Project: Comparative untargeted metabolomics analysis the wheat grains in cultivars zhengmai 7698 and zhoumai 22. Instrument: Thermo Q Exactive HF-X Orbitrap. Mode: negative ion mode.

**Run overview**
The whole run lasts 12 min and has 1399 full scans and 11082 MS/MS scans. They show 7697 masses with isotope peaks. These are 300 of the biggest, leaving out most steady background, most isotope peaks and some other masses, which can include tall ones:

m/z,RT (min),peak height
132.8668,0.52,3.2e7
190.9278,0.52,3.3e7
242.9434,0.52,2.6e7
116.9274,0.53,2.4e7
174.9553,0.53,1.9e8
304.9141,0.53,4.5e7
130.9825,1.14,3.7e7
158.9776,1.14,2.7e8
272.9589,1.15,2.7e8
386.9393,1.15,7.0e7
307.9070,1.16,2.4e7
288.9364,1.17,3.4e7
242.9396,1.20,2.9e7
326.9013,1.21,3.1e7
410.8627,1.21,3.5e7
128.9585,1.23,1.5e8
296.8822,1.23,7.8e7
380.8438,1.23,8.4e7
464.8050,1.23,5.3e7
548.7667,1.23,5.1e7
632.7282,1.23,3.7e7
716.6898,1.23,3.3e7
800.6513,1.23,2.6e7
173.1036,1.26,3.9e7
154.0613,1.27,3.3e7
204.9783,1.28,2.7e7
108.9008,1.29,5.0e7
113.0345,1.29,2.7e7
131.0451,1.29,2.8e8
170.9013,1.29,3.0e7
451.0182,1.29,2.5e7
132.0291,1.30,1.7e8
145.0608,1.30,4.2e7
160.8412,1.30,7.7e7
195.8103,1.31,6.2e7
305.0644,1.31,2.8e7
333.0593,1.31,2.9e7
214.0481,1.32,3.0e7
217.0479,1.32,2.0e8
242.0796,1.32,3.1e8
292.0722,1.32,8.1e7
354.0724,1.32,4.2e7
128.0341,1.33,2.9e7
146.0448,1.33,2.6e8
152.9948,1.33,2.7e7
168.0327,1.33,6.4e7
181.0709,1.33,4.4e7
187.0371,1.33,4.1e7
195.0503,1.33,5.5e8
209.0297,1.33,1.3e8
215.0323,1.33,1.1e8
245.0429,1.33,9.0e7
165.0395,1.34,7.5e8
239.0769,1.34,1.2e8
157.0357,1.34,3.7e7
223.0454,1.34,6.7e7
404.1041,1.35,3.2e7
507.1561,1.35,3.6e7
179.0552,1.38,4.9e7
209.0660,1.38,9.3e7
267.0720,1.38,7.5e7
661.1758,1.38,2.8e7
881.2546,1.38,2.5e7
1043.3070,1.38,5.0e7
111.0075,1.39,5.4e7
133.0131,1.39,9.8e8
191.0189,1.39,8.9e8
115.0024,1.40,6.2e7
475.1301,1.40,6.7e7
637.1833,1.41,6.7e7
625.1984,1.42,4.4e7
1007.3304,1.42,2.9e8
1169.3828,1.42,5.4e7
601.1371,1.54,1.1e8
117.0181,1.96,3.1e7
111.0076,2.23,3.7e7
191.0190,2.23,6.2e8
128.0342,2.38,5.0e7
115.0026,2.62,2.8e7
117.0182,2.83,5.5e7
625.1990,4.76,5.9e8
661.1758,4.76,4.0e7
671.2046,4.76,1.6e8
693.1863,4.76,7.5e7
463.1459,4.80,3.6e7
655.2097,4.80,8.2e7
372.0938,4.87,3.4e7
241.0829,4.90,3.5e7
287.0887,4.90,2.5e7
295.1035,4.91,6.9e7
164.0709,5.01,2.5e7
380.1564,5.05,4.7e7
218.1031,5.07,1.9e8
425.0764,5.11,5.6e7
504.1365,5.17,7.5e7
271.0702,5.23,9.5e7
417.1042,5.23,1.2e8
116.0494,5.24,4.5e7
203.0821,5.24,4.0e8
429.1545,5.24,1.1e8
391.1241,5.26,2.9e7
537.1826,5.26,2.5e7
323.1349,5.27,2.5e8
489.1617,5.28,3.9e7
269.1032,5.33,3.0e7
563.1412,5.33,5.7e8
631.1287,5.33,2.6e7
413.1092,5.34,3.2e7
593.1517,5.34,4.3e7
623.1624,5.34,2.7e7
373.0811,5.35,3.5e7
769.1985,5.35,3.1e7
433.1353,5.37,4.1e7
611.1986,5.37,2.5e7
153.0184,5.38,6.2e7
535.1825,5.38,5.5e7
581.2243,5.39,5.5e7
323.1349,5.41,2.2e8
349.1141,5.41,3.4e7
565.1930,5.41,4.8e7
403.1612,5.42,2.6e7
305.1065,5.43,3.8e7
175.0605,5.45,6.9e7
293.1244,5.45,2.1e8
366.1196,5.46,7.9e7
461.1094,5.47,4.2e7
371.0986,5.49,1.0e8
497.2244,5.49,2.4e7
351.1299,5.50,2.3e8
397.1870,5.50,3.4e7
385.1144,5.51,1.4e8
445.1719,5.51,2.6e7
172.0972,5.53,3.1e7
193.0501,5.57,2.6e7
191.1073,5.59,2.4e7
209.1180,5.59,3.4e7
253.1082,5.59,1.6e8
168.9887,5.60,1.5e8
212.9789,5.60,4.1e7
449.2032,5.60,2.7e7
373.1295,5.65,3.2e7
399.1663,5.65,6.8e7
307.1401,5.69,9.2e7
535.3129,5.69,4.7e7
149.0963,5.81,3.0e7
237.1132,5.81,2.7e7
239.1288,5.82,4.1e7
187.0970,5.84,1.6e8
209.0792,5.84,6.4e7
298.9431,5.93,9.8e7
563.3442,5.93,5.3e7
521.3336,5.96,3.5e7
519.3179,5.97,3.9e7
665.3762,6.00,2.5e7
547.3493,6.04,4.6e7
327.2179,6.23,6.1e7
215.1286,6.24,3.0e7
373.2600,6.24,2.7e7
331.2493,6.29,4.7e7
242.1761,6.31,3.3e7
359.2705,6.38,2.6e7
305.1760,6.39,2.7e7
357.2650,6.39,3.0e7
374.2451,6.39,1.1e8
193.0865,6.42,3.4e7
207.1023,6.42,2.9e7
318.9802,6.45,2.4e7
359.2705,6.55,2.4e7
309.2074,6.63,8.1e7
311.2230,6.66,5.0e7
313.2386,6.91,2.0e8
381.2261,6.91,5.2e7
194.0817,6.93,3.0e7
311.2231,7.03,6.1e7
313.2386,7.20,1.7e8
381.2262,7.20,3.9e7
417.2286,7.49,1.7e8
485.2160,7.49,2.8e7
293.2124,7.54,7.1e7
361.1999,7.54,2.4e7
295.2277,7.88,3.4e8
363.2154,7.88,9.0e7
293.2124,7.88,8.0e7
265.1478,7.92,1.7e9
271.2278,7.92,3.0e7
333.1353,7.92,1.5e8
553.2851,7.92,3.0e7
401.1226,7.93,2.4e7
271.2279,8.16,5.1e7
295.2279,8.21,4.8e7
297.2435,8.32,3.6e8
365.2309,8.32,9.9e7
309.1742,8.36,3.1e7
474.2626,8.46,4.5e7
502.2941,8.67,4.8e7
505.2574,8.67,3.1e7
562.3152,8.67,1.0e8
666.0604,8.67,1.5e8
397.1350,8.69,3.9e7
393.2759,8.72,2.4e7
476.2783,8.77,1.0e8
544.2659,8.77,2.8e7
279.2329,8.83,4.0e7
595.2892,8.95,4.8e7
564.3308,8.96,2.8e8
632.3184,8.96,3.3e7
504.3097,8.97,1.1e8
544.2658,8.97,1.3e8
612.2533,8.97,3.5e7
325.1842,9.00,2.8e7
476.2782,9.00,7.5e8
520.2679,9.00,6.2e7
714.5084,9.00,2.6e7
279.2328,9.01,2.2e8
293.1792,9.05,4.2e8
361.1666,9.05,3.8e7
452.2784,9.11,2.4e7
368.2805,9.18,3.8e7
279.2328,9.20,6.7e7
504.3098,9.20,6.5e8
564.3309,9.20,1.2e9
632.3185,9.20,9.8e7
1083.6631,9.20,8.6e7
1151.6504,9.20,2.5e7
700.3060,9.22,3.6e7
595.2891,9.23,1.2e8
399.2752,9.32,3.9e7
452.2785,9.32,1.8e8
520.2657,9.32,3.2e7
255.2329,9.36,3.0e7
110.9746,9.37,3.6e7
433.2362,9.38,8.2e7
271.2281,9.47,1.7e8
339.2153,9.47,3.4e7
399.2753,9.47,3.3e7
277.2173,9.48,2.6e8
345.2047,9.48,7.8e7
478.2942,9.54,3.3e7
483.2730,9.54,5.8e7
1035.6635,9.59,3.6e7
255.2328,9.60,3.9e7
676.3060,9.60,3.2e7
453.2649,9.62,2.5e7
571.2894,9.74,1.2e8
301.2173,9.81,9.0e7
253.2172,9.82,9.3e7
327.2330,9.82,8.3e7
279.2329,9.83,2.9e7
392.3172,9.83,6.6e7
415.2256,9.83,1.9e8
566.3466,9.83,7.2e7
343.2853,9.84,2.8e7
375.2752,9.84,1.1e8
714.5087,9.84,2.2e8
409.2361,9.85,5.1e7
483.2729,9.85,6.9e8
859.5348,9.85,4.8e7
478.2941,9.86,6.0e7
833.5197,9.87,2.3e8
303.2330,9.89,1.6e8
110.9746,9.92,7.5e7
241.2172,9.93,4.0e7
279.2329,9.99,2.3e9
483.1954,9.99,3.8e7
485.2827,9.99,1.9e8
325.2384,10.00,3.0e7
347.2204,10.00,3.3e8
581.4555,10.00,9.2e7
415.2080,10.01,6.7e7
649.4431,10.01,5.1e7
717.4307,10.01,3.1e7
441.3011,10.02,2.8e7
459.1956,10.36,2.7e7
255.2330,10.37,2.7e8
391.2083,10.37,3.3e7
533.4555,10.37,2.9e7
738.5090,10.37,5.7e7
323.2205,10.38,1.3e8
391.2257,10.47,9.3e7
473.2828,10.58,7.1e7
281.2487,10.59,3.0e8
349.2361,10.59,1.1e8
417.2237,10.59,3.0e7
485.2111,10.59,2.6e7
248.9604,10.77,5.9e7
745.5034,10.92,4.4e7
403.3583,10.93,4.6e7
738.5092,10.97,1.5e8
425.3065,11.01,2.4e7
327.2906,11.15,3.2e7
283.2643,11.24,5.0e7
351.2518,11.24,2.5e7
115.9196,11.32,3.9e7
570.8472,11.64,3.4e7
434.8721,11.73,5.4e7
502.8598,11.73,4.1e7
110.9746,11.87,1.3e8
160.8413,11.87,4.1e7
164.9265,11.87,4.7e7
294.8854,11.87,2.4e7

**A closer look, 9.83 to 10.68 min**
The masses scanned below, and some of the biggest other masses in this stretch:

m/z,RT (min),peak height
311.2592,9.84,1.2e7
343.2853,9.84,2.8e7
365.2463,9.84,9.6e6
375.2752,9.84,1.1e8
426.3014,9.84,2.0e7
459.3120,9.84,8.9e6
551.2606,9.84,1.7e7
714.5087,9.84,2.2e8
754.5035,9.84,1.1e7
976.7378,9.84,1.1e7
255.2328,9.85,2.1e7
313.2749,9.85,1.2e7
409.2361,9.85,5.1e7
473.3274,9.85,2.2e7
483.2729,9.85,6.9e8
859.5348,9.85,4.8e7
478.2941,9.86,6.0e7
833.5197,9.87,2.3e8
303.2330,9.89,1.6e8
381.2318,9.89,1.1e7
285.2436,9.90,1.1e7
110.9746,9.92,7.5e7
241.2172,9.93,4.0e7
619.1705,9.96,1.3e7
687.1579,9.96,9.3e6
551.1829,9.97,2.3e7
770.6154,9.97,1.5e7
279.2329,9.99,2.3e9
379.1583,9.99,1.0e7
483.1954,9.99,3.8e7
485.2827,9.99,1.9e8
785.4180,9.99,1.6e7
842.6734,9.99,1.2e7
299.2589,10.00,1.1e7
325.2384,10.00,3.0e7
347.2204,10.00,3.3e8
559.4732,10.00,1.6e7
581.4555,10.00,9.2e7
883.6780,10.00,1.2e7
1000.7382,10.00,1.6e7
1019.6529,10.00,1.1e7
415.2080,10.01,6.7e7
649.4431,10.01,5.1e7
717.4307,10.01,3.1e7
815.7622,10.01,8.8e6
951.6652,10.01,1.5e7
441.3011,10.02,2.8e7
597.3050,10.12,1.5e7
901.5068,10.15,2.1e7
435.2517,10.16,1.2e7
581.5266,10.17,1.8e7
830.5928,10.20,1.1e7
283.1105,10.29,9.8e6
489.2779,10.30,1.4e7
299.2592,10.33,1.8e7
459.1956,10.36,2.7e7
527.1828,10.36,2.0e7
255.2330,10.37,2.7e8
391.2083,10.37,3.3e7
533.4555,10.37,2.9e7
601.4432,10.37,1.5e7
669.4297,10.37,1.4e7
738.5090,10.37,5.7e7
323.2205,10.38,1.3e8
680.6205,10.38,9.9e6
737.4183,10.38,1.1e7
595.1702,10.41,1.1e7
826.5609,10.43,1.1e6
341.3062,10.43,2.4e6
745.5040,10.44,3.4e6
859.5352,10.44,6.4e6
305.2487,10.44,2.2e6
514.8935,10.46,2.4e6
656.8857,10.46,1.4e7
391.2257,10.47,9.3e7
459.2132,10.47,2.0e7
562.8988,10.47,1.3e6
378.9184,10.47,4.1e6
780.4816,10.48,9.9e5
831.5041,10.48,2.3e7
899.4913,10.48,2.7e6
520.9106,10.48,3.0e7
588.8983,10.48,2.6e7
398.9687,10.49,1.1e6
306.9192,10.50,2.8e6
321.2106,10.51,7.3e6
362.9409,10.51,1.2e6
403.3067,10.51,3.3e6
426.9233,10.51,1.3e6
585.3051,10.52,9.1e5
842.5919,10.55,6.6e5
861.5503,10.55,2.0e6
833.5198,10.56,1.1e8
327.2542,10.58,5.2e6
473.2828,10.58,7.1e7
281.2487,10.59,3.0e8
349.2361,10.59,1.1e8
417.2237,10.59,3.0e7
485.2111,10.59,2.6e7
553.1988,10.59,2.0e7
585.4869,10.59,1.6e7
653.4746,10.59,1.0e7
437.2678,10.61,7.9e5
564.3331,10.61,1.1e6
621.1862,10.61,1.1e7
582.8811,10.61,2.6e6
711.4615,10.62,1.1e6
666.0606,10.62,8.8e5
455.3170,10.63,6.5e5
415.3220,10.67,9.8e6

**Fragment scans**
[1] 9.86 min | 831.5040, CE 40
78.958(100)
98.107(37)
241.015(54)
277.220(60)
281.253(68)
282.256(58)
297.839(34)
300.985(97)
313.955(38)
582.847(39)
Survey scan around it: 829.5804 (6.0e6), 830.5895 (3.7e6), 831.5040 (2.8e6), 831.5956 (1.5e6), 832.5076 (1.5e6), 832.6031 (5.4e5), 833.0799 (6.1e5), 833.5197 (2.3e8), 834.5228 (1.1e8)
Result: C43H76O13P-; most likely C43H77O13P as [M-H]-. No structure assigned.

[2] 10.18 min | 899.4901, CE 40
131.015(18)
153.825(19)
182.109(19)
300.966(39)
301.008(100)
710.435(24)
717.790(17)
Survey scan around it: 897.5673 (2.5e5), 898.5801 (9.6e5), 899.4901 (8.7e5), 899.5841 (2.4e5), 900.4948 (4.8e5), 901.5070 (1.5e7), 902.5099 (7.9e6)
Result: This mass peaks at the same time as that of scan 1, and the two masses fit one molecule, C43H77O13P, as [M-H]- there and [M-H+HCOONa]- here. A weak lead: PI 34:3, C43H77O13P, [M-H+HCOONa]-. Another ion of the same compound would help confirm this. (p = 0.68).
Fragment ions: m/z 182.109 C14H14-•; m/z 301.008 C9H11NaO8P-

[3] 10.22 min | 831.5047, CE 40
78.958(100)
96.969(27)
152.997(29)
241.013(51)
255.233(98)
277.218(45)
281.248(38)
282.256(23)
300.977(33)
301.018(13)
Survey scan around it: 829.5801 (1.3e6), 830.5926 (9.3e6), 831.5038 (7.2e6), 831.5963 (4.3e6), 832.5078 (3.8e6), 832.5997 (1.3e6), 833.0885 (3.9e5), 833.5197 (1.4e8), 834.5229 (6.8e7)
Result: Appears at about the same time as scan 2, and together they fit one molecule, C43H77O13P, as [M-H+HCOONa]- there and [M-H]- here. That would make the ion C43H76O13P-.
Fragment ions: m/z 78.958 O3P-; m/z 96.969 H2O4P-; m/z 281.248 C18H33O2-; m/z 301.018 C11H9O10-

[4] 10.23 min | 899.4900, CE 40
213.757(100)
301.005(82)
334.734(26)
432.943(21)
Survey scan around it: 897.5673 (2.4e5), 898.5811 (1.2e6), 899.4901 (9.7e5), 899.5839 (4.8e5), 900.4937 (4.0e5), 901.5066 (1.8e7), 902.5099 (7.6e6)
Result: This mass peaks at the same time as that of scan 1, and the two masses fit one molecule, C43H77O13P, as [M-H]- there and [M-H+HCOONa]- here. The ion is then C44H77NaO15P-.

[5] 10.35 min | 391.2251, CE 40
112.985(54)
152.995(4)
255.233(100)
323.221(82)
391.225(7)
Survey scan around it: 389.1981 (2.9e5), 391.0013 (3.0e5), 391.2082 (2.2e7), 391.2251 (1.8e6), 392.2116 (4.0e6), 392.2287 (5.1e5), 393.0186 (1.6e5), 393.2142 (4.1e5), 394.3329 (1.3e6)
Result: Tentative composition C19H36O6P-. A better scan would help confirm this. The spectrum may be mixed.

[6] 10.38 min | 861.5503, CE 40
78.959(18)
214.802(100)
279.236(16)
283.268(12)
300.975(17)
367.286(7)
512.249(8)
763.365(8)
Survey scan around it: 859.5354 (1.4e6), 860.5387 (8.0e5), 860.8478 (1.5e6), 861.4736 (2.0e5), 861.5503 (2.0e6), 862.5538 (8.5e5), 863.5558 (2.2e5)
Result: Tentative composition C45H82O13P-. Some main peaks are unassigned, so the spectrum may be mixed.

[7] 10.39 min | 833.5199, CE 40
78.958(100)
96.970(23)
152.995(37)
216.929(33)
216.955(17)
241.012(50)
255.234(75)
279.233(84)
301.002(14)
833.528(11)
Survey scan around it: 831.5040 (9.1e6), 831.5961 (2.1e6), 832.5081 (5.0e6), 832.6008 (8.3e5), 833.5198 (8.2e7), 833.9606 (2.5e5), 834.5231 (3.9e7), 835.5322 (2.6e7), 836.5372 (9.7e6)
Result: C43H78O13P-; most likely C43H79O13P as [M-H]-. No structure assigned.

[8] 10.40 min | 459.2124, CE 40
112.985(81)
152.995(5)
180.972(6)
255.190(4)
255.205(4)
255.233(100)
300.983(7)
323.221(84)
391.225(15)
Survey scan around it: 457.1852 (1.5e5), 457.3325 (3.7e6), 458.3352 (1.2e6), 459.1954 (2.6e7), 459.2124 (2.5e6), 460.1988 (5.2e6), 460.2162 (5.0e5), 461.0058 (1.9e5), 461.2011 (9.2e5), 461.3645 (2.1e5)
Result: Tentative composition C20H37NaO8P-. Another ion of the same compound would help confirm this. (p = 0.84) The spectrum may be mixed.
Fragment ions: m/z 112.985 C2H2NaO4-; m/z 323.221 C19H31O4-

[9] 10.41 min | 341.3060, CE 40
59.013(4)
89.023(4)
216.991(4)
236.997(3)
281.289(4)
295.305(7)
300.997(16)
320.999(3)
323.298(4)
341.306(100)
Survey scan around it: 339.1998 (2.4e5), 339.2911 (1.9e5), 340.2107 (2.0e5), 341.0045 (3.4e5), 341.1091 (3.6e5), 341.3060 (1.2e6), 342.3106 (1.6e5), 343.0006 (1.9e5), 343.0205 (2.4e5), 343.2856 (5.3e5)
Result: Formula: undetermined. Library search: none.

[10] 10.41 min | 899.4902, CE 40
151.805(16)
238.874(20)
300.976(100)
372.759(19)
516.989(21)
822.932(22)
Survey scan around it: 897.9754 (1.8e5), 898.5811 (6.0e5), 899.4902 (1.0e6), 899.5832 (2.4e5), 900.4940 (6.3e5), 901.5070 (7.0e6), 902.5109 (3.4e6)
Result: This mass peaks at the same time as that of scan 1, and the two masses fit one molecule, C43H77O13P, as [M-H]- there and [M-H+HCOONa]- here. That would make the ion C44H77NaO15P-.

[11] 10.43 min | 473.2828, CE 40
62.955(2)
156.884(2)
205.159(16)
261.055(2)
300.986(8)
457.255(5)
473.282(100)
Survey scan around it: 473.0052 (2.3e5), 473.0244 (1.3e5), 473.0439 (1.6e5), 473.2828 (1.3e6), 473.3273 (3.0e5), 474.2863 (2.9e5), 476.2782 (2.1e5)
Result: Tentative composition C28H42O4P-.

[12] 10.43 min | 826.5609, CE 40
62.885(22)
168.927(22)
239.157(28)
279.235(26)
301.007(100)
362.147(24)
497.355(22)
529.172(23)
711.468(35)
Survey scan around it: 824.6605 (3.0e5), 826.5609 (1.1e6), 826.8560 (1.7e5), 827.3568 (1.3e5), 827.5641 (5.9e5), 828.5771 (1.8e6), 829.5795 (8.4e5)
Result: Composition C45H81NO10P-; not identified further.

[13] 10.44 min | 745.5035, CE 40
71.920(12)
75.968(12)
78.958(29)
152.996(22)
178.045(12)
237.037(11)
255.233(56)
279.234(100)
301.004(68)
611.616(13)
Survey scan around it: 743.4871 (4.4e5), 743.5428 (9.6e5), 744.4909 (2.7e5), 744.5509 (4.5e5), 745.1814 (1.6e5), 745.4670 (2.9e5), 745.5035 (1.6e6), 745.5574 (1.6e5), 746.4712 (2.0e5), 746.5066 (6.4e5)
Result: Composition C40H74O10P-; not identified further.

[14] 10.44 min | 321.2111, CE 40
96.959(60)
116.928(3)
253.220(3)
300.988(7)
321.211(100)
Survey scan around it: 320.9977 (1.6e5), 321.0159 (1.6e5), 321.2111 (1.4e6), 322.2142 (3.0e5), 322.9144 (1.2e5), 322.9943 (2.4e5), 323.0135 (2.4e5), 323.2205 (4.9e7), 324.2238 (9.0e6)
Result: Formula candidates: C16H33O4S- 0.26. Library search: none.

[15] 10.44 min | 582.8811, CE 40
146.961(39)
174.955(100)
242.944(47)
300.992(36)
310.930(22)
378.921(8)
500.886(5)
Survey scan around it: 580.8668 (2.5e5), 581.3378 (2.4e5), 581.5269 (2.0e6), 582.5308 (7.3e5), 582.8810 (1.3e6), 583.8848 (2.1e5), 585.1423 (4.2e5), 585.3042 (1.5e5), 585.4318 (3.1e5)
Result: Likely inorganic or metal-containing ion. (p = 0.80)

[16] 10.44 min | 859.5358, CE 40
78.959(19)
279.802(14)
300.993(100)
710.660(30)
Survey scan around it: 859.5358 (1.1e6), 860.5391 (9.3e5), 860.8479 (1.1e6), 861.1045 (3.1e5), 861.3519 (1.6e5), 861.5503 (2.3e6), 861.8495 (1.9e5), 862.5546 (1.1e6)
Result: Composition C45H80O13P-; not identified further. A better scan would help confirm this.

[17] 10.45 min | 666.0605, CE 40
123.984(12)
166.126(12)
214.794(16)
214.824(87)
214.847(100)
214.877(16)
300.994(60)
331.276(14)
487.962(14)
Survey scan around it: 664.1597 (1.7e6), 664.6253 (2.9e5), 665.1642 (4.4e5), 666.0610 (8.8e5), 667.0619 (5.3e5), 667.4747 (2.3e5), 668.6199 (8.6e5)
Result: Likely inorganic or metal-containing ion. (p = 0.65)

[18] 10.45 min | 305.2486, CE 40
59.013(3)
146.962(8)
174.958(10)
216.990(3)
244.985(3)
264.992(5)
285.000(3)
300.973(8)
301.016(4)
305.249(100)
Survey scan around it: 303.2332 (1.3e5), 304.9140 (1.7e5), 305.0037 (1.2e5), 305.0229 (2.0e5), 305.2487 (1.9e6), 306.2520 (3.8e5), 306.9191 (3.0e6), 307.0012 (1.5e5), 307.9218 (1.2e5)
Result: Tentative composition C20H33O2-. A better scan would help confirm this.

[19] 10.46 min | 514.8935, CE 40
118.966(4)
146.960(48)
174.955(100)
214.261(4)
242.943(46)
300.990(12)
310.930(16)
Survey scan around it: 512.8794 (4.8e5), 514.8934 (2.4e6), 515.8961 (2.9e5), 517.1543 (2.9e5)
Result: Likely inorganic or metal-containing ion. A better scan would help confirm this. (p = 0.78)

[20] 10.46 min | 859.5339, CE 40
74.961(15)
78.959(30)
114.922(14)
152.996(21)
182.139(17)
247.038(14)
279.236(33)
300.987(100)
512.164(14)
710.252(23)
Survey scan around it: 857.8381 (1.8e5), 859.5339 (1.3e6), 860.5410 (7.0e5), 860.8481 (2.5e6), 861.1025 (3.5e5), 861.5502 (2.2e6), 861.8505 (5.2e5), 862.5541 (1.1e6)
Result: Composition C45H80O13P-; not identified further. A better scan would help confirm this.

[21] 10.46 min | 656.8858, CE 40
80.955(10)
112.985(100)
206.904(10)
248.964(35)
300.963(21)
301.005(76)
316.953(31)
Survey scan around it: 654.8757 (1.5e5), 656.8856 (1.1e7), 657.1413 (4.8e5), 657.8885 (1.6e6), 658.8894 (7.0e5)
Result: Likely inorganic or metal-containing ion. (p = 0.80)

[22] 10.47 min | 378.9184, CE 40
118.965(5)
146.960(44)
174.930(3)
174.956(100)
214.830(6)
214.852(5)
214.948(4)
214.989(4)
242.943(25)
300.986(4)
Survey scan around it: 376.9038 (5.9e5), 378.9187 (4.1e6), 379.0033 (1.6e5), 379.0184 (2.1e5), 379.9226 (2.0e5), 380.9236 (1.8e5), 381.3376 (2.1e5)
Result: Likely inorganic or metal-containing ion. (p = 0.80)

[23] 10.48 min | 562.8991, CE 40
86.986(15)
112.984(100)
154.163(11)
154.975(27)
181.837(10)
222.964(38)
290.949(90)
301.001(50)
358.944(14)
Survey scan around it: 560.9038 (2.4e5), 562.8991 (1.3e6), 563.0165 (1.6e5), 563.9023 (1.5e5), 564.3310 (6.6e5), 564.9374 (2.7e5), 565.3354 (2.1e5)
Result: Likely inorganic or metal-containing ion. (p = 0.80)

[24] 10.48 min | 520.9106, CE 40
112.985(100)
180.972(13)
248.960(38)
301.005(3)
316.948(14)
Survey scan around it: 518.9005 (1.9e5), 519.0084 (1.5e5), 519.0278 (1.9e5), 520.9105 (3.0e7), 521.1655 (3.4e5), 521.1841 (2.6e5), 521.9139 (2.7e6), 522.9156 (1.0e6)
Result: Likely inorganic or metal-containing ion. (p = 0.80)

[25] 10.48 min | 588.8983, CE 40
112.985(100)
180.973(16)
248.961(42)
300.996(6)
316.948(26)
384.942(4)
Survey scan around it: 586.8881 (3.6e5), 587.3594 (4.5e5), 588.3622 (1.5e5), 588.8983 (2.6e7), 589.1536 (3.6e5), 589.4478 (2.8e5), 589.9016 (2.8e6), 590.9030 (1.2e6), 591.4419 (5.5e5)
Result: Likely inorganic or metal-containing ion. (p = 0.80)

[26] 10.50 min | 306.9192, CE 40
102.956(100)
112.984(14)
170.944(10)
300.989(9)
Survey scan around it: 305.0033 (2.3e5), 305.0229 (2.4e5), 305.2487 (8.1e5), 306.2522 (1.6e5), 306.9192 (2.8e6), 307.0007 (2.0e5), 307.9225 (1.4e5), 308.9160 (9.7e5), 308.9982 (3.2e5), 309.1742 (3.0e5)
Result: Likely inorganic or metal-containing ion. (p = 0.80)

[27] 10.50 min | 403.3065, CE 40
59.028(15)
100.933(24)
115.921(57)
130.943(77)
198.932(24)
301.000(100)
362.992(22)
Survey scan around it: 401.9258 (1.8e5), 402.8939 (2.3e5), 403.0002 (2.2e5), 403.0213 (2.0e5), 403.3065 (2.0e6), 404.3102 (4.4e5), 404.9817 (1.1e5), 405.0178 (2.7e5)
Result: Tentative composition C22H43O6-. Another ion of the same compound would help confirm this. Some main peaks are unassigned, so the spectrum may be mixed.

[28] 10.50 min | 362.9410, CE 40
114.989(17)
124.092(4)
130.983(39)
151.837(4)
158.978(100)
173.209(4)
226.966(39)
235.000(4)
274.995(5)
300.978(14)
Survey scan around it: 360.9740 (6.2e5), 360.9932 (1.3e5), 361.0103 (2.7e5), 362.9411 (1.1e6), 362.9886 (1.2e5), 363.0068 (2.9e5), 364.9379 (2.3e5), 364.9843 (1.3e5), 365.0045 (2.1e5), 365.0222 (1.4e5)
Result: Likely inorganic or metal-containing ion. (p = 0.80)

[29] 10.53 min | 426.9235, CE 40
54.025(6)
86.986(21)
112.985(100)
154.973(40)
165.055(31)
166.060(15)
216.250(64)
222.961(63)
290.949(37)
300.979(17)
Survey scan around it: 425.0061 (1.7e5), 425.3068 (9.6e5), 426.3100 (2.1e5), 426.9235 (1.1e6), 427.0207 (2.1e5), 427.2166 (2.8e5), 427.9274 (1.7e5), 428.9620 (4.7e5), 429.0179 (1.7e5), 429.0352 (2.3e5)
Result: Likely inorganic or metal-containing ion. (p = 0.80)

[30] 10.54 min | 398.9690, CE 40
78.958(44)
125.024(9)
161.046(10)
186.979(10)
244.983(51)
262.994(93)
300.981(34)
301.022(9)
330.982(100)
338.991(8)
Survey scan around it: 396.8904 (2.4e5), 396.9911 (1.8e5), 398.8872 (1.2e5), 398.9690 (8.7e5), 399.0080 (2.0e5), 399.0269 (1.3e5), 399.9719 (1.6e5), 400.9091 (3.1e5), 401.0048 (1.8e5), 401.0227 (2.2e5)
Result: Likely inorganic or metal-containing ion. (p = 0.80)

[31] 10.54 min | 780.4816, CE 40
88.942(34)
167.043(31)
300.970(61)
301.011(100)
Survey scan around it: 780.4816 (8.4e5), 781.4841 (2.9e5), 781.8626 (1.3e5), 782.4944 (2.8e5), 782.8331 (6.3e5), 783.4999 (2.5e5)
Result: Tentative composition C42H71NO10P-. A better scan would help confirm this. (p = 0.79).
Fragment ions: m/z 301.011 C11H10O8P-

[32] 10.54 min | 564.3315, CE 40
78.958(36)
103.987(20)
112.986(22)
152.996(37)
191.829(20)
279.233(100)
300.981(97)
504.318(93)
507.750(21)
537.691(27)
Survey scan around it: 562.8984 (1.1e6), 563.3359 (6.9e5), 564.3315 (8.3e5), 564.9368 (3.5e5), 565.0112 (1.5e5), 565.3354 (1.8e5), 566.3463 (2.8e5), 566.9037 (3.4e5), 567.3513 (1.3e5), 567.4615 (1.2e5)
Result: Tentative composition C27H51NO9P-. A better scan would help confirm this.

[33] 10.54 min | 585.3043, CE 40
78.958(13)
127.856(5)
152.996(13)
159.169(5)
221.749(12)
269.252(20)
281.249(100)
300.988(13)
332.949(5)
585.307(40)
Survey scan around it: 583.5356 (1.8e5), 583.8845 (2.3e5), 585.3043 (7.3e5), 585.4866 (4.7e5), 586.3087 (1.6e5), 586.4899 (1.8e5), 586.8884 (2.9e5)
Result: Tentative composition C26H50O12P-.

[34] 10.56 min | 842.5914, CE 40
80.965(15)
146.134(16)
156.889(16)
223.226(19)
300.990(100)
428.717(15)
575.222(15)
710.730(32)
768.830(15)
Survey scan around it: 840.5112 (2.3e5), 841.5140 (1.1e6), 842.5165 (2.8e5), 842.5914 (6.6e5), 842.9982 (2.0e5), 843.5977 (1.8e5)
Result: Tentative composition C46H85NO10P-. Some main peaks are unassigned, so the spectrum may be mixed.

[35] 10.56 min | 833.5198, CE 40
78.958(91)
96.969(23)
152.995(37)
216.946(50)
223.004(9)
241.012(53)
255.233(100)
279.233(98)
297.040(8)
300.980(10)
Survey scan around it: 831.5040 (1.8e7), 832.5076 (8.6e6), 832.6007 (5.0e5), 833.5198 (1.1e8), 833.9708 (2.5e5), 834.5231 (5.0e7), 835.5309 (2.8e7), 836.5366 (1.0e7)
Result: Composition C43H78O13P-; not identified further.

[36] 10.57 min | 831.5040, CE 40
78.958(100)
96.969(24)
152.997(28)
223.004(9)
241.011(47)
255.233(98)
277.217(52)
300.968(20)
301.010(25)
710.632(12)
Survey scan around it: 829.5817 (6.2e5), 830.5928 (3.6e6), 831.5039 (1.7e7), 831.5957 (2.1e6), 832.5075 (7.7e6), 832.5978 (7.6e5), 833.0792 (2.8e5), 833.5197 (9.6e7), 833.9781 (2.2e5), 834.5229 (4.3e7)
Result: This mass peaks at the same time as that of scan 2, and the two masses fit one molecule, C43H77O13P, as [M-H+HCOONa]- there and [M-H]- here. So this ion is probably C43H76O13P-.

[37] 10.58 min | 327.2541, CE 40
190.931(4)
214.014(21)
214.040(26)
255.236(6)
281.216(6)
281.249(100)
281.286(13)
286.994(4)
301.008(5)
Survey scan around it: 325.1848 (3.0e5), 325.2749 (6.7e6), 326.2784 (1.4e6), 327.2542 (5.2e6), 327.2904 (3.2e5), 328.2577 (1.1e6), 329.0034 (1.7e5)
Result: Composition C19H35O4-; not identified further.

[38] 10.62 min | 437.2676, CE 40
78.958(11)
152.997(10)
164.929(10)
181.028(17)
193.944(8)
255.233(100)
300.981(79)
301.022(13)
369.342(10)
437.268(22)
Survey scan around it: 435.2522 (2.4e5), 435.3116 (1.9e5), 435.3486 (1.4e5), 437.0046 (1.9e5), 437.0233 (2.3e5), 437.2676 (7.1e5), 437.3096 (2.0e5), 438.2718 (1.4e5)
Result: Tentative composition C21H42O7P-.

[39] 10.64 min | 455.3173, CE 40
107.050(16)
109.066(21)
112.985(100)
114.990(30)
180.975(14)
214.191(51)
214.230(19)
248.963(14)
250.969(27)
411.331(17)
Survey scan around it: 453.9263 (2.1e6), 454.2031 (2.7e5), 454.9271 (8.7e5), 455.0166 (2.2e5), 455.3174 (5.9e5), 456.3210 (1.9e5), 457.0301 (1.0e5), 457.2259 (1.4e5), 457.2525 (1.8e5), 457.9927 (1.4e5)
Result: Formula: undetermined. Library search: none. The spectrum may be mixed.

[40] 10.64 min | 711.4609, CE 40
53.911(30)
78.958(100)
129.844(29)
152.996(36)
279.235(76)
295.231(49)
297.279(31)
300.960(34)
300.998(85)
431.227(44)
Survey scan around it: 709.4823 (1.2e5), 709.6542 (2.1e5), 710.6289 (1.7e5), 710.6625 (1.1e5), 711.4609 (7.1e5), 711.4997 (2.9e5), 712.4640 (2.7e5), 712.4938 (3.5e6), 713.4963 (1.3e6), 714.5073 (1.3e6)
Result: A weak lead: PA 36:4;O, C39H69O9P, [M-H]-.

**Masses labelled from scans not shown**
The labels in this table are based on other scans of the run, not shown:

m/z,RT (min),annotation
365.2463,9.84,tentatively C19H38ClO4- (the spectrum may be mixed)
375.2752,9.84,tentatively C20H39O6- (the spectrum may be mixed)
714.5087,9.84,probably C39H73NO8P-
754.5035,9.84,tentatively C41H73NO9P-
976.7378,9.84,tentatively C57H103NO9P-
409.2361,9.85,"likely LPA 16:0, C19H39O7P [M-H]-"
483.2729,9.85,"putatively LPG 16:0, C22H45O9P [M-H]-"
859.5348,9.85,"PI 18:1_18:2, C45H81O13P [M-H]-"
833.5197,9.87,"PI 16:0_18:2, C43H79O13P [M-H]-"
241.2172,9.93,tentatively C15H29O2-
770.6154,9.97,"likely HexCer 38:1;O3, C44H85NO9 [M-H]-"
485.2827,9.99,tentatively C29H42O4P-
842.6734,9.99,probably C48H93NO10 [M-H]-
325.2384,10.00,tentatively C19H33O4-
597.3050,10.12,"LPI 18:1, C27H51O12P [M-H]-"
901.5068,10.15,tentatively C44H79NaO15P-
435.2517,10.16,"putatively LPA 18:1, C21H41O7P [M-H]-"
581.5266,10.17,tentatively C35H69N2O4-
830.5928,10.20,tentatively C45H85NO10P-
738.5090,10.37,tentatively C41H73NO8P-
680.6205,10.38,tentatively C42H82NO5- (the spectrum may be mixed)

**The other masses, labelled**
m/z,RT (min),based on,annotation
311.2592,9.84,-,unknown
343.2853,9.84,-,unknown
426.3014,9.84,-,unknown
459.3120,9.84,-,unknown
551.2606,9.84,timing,probably [M-H+HCOONa]- of the molecule that gives 483.2729 (putatively LPG 16:0)
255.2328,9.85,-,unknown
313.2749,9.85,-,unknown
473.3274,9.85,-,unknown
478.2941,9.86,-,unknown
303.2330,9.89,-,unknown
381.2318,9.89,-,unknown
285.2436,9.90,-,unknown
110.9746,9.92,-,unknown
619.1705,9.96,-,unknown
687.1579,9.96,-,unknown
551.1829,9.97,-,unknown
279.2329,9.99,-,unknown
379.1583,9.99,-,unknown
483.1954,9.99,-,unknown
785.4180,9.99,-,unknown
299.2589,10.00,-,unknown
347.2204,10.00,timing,probably [M-H+HCOONa]- of the molecule that gives 325.2384 (tentatively C18H32O2)
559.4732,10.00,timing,probably [2M-H]- of the molecule that gives 325.2384 (tentatively C18H32O2)
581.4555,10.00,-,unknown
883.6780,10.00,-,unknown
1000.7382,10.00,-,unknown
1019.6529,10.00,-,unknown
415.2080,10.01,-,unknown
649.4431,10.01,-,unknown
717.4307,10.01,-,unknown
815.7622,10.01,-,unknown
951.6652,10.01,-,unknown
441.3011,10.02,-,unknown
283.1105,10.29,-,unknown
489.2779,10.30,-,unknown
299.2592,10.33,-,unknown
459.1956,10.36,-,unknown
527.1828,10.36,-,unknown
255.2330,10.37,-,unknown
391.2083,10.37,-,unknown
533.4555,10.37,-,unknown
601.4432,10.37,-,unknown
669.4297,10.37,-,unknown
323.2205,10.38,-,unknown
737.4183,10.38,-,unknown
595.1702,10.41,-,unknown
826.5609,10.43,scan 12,probably C45H81NO10P-
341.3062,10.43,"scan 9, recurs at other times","unknown (perhaps background, or a peak's tail)"
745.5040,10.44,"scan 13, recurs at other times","probably C40H74O10P- (perhaps background, or a peak's tail)"
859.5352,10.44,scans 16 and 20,probably C45H80O13P-
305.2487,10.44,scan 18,tentatively C20H33O2-
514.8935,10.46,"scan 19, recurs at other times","probably an inorganic or metal-containing ion (perhaps background, or a peak's tail)"
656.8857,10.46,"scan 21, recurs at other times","probably an inorganic or metal-containing ion (perhaps background, or a peak's tail)"
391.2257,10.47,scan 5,tentatively C19H36O6P- (the spectrum may be mixed)
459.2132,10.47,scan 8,tentatively C20H37NaO8P- (the spectrum may be mixed)
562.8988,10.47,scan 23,probably an inorganic or metal-containing ion
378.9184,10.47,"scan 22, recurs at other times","probably an inorganic or metal-containing ion (perhaps background, or a peak's tail)"
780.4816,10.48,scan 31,tentatively C42H71NO10P-
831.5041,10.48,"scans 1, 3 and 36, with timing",probably [M-H]- of the molecule that gives 899.4913 (tentatively PI 34:3)
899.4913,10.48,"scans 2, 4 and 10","tentatively PI 34:3, C43H77O13P [M-H+HCOONa]-"
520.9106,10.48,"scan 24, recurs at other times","probably an inorganic or metal-containing ion (perhaps background, or a peak's tail)"
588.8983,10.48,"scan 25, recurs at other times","probably an inorganic or metal-containing ion (perhaps background, or a peak's tail)"
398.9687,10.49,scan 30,probably an inorganic or metal-containing ion
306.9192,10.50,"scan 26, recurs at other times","probably an inorganic or metal-containing ion (perhaps background, or a peak's tail)"
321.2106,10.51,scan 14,unknown
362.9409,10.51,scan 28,probably an inorganic or metal-containing ion
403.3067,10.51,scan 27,tentatively C22H43O6- (the spectrum may be mixed)
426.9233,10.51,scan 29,probably an inorganic or metal-containing ion
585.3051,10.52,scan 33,tentatively C26H50O12P-
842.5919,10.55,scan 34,tentatively C46H85NO10P- (the spectrum may be mixed)
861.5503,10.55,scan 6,tentatively C45H82O13P- (the spectrum may be mixed)
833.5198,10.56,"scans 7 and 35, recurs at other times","probably C43H79O13P [M-H]- (perhaps background, or a peak's tail)"
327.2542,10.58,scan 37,probably C19H35O4-
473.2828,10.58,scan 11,tentatively C28H42O4P-
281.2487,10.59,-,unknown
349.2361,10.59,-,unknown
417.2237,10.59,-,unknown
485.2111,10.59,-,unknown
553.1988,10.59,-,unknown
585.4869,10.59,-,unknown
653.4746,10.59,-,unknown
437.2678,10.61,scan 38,tentatively C21H42O7P-
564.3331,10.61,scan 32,tentatively C27H51NO9P-
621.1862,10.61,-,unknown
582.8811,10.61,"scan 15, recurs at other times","probably an inorganic or metal-containing ion (perhaps background, or a peak's tail)"
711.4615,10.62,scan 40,"tentatively PA 36:4;O, C39H69O9P [M-H]-"
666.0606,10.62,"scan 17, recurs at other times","probably an inorganic or metal-containing ion (perhaps background, or a peak's tail)"
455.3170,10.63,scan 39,unknown
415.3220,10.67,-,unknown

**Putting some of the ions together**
- At 9.85 min, 2 masses probably come from one molecule, putatively LPG 16:0 (C22H45O9P): 483.2729 [M-H]- and 551.2606 [M-H+HCOONa]-.
- At 10.00 min, 3 masses probably come from one molecule, C18H32O2: 325.2384 [M+HCOO]-, 347.2204 [M-H+HCOONa]- and 559.4732 [2M-H]-.
- At 10.48 min, 2 masses probably come from one molecule, tentatively PI 34:3 (C43H77O13P): 899.4913 [M-H+HCOONa]- and 831.5041 [M-H]-.